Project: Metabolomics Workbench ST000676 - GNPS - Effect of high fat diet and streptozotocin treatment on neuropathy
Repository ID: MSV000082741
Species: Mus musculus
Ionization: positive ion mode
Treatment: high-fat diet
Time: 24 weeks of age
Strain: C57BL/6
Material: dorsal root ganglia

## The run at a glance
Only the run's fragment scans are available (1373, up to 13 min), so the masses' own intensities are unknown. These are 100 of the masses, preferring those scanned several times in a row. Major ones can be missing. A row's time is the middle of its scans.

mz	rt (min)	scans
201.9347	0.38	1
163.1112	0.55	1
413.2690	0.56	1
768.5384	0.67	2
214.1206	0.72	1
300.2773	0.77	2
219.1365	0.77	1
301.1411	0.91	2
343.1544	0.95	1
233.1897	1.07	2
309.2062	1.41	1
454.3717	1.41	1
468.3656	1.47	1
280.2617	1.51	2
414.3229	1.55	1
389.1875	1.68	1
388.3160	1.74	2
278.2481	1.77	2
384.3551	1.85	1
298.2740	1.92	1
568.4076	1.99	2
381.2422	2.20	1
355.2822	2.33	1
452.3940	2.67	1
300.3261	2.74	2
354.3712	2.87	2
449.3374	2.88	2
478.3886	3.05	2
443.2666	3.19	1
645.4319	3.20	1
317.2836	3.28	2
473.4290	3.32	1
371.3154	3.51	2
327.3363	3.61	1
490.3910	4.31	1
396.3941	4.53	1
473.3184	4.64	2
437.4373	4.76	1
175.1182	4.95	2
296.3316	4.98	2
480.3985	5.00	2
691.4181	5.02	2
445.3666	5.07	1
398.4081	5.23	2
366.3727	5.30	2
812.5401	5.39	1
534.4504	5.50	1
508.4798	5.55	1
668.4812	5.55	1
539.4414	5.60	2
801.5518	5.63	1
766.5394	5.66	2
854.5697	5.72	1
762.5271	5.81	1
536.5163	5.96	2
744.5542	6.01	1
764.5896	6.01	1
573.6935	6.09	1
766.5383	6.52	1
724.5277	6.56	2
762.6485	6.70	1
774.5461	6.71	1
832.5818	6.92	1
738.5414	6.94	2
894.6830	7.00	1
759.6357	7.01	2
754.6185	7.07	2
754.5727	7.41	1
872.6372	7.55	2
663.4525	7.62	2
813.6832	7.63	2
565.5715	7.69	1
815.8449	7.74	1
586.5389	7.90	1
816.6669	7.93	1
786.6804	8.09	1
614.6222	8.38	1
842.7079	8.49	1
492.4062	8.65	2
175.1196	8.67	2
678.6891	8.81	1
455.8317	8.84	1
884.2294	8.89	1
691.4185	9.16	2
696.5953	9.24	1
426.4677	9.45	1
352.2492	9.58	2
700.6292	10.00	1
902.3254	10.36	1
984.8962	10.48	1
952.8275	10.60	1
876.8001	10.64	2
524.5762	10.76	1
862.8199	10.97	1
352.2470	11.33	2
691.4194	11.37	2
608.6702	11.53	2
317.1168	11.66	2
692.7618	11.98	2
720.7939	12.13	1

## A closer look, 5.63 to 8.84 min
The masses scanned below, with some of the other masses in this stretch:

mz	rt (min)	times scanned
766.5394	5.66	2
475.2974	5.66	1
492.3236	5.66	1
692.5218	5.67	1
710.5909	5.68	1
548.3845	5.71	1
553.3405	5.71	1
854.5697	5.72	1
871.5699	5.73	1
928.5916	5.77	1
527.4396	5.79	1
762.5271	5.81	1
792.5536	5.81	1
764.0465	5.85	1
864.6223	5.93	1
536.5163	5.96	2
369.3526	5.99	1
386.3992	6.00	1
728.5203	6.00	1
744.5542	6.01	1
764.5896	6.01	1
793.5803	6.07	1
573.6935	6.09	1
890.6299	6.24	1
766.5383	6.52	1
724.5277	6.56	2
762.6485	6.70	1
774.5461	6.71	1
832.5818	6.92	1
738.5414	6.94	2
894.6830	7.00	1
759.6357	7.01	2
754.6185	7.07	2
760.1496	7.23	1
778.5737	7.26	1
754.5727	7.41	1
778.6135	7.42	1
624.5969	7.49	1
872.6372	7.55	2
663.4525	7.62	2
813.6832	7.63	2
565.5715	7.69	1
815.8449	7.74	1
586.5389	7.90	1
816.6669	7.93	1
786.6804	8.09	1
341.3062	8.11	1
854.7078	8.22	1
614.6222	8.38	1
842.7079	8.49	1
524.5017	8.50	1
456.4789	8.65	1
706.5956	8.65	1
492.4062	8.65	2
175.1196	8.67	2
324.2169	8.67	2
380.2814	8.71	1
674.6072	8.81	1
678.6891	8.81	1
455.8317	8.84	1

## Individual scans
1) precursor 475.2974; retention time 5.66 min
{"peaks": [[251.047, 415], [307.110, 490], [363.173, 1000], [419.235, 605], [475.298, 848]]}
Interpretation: Tentatively bis(2,4-ditert-butylphenyl) hydrogen phosphate, CC(C)(C)c1ccc(OP(=O)(O)Oc2ccc(C(C)(C)C)cc2C(C)(C)C)c(C(C)(C)C)c1 (C28H43O4P, [M+H]+). (p = 0.59).
Peak formulas, by exact mass: 251.047: C12H12O4P+ | 307.110: C16H20O4P+ | 363.173: C20H28O4P+ | 419.235: C24H36O4P+ loss of C4H8 | 475.298: precursor
Possible structures for C28H43O4P [M+H]+ (probability): bis(2,4-ditert-butylphenyl) hydrogen phosphate, CC(C)(C)c1ccc(OP(=O)(O)Oc2ccc(C(C)(C)C)cc2C(C)(C)C)c(C(C)(C)C)c1 (0.59) | something else (0.41)

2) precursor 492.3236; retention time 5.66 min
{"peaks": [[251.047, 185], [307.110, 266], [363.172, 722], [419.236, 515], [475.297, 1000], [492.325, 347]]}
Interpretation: Appears at about the same time as scan 1, and together they fit one molecule, C28H43O4P, as [M+H]+ there and [M+NH4]+ here. Tentatively bis(2,4-ditert-butylphenyl) hydrogen phosphate, CC(C)(C)c1ccc(OP(=O)(O)Oc2ccc(C(C)(C)C)cc2C(C)(C)C)c(C(C)(C)C)c1 (C28H43O4P, [M+NH4]+). (p = 0.63).
Peak formulas, by exact mass: 251.047: C12H12O4P+ | 307.110: C16H20O4P+ | 363.172: C20H28O4P+ | 419.236: C24H36O4P+ loss of C4H11N | 475.297: C28H44O4P+ loss of NH3 | 492.325: precursor
Possible structures for C28H43O4P [M+NH4]+ (probability): bis(2,4-ditert-butylphenyl) hydrogen phosphate, CC(C)(C)c1ccc(OP(=O)(O)Oc2ccc(C(C)(C)C)cc2C(C)(C)C)c(C(C)(C)C)c1 (0.63) | something else (0.37)

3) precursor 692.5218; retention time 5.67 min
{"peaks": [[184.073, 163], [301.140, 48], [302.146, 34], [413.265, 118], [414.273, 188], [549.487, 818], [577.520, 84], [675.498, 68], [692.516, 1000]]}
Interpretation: Formula candidates: C37H75NO8P+ 0.68; C39H70N3O7+ 0.19. Under C37H75NO8P+: fragments: 675.498 C37H72O8P+, 549.487 C35H65O4+, 413.265 C19H42O7P+, 301.140 C11H26O7P+, 184.073 C5H15NO4P+.

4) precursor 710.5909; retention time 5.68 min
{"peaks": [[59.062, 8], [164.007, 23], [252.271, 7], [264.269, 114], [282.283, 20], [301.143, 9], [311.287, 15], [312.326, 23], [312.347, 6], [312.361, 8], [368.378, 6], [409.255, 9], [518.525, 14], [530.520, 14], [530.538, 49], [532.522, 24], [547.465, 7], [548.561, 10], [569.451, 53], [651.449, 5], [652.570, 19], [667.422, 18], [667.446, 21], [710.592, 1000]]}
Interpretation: C42H80NO7+; most likely C42H81NO8 as [M+H-H2O]+. No structure assigned.

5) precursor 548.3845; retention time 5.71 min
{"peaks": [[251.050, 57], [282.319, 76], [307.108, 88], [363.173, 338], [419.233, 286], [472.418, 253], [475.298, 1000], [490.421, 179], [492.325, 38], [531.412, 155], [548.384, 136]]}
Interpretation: Formula candidates: C32H55NO4P+ 0.12.

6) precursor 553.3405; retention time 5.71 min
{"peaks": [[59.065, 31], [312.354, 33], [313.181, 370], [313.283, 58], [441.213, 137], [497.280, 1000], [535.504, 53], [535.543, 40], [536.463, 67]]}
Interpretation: Neutral losses: C4H8 to 497.280. Formula candidates: C29H50N2O6P+ 0.09.

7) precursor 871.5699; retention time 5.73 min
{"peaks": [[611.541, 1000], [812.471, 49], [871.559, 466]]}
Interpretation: C47H84O12P+; most likely C47H83O12P as [M+H]+. No structure assigned. A better scan would help confirm this. (p = 0.76).
Peak formulas, by exact mass: 611.541: C41H71O3+ | 871.559: precursor

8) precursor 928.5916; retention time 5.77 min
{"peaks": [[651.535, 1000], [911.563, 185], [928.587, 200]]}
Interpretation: A weak lead: PI 40:6, C49H83O13P, [M+NH4]+. (p = 0.58).
Peak formulas, by exact mass: 911.563: C49H84O13P+ loss of NH3 | 928.587: precursor

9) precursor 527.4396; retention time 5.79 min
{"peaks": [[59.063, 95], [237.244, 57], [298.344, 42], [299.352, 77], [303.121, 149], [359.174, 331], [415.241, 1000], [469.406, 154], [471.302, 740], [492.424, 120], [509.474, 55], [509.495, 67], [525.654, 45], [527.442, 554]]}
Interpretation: Tentative composition C30H59N2O5+. Another ion of the same compound would help confirm this.

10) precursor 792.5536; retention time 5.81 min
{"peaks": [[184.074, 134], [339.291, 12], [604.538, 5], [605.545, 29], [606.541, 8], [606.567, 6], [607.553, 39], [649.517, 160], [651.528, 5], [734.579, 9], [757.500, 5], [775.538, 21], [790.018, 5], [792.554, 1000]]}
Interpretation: Tentative composition C45H79NO8P+. The call may need more than this one scan. (p = 0.62).
Peak formulas, by exact mass: 184.074: C5H15NO4P+ | 339.291: C21H39O3+ | 792.554: precursor

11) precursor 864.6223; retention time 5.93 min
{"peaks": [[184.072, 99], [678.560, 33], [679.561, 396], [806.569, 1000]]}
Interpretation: Tentative composition C46H88NO13+. The selected precursor is its M+2 isotope peak.

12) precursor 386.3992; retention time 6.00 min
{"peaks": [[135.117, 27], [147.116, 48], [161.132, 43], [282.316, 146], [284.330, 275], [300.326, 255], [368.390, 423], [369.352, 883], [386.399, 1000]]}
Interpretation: The ion is C24H52NO2+. (p = 0.99).
Peak formulas, by exact mass: 282.316: C19H40N+ | 284.330: C19H42N+ | 300.326: C19H42NO+ loss of C5H10O | 368.390: C24H50NO+ loss of H2O | 386.399: precursor

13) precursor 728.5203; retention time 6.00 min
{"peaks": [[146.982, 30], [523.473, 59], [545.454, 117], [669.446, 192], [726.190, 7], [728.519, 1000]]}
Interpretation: C38H76NNaO8P+; most likely C38H76NO8P as [M+Na]+. No structure assigned. (p = 0.75).
Peak formulas, by exact mass: 146.982: C2H5NaO4P+ | 523.473: C33H63O4+ | 669.446: C35H67NaO8P+ loss of C3H9N | 728.519: precursor

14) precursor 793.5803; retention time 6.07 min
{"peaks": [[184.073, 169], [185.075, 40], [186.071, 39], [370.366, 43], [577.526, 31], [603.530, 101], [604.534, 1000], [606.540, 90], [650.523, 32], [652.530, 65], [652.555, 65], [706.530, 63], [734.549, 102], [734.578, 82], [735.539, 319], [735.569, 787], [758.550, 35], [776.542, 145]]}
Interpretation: Tentative composition C42H83NO10P+. The selected precursor is its M+1 isotope peak. (p = 0.64)

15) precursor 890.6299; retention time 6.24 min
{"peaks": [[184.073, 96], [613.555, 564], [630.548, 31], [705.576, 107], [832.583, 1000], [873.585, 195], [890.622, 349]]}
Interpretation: Tentative composition C48H90NO11S+. The selected precursor is its M+2 isotope peak.

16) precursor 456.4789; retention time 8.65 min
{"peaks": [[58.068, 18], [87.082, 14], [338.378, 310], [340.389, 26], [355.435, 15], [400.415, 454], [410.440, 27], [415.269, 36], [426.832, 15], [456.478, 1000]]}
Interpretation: Tentative composition C29H62NO2+. A better scan would help confirm this. (p = 0.89).
Peak formulas, by exact mass: 338.378: C23H48N+ | 400.415: C25H54NO2+ loss of C4H8 | 456.478: precursor

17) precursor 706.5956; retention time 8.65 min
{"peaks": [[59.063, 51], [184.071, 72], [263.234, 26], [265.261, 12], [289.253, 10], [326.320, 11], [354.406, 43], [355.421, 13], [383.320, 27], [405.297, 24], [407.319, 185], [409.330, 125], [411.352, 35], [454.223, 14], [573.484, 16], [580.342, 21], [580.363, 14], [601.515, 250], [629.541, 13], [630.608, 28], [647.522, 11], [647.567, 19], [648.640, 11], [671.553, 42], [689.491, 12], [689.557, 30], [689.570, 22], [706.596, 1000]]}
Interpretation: Tentative composition C43H80NO6+. A better scan would help confirm this.

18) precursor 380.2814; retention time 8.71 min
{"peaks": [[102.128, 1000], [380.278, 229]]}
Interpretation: Low-mass fragments fit 102.128 C6H16N+. Formula candidates: C22H38NO4+ 0.29.

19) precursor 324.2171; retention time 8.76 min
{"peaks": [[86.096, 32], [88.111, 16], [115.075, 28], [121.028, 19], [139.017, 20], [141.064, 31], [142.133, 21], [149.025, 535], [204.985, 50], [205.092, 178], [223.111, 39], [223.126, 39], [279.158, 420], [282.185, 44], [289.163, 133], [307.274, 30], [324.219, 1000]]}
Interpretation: Tentative composition C18H30NO4+. The call may need more than this one scan.

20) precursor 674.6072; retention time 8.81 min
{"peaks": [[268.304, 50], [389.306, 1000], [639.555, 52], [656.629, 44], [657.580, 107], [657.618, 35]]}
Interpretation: C43H80NO4+; most likely C43H76O4 as [M+NH4]+. No structure assigned. (p = 0.96).
Peak formulas, by exact mass: 389.306: C25H41O3+ | 657.580: C43H77O4+ loss of NH3

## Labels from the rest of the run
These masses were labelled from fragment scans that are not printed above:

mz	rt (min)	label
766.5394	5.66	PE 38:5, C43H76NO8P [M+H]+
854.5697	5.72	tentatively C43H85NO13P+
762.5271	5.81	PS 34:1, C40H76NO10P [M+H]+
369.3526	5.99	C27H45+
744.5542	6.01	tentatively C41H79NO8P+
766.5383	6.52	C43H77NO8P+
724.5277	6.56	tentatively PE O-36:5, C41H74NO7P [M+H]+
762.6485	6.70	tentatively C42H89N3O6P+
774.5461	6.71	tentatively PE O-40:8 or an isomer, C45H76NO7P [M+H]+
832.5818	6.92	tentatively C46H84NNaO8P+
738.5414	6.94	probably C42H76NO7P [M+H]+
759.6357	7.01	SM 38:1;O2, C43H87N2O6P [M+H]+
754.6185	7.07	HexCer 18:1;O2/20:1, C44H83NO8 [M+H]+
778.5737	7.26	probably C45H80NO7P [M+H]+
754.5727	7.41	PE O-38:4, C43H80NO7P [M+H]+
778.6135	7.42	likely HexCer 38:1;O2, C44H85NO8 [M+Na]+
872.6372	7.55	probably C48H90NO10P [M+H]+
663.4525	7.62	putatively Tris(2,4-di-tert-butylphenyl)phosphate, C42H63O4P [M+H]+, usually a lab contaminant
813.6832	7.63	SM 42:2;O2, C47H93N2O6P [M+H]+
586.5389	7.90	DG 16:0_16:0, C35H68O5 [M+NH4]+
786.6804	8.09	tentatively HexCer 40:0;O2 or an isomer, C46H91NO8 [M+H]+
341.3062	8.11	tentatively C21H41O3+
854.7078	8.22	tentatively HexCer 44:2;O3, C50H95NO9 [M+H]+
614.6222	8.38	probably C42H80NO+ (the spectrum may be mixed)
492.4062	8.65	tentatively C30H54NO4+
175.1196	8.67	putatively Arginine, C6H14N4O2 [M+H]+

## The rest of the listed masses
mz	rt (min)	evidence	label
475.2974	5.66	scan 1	tentatively bis(2,4-ditert-butylphenyl) hydrogen phosphate, C28H43O4P [M+H]+, usually a lab contaminant
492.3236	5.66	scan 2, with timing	probably [M+NH4]+ of the molecule that gives 475.2974 (C28H43O4P), usually a lab contaminant
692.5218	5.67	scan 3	unlabelled
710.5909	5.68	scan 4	probably C42H81NO8 [M+H-H2O]+
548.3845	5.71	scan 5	unlabelled
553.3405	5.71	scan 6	unlabelled
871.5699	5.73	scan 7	probably C47H83O12P [M+H]+
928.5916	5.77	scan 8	tentatively PI 40:6, C49H83O13P [M+NH4]+
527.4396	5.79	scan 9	tentatively C30H59N2O5+
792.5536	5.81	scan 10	tentatively C45H79NO8P+
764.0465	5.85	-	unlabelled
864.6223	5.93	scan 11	perhaps an isotope peak of C46H88NO13+
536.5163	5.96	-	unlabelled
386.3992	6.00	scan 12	C24H52NO2+
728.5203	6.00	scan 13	probably C38H76NO8P [M+Na]+
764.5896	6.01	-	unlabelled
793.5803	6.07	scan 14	perhaps an isotope peak of C42H83NO10P+
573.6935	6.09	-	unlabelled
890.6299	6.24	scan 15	perhaps an isotope peak of C48H90NO11S+
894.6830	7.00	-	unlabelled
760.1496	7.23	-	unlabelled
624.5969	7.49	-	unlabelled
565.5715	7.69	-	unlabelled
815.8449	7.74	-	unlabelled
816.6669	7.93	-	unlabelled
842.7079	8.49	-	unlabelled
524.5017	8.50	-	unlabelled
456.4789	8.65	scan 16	tentatively C29H62NO2+
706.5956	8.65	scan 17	tentatively C43H80NO6+
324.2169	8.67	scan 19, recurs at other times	tentatively C18H30NO4+ (perhaps background, or a peak's tail)
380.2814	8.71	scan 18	unlabelled
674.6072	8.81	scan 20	probably C43H76O4 [M+NH4]+
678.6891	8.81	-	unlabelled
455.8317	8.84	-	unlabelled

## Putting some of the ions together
- At 5.66 min, 2 masses probably come from one molecule, tentatively bis(2,4-ditert-butylphenyl) hydrogen phosphate (C28H43O4P), usually a lab contaminant: 475.2974 [M+H]+ and 492.3236 [M+NH4]+.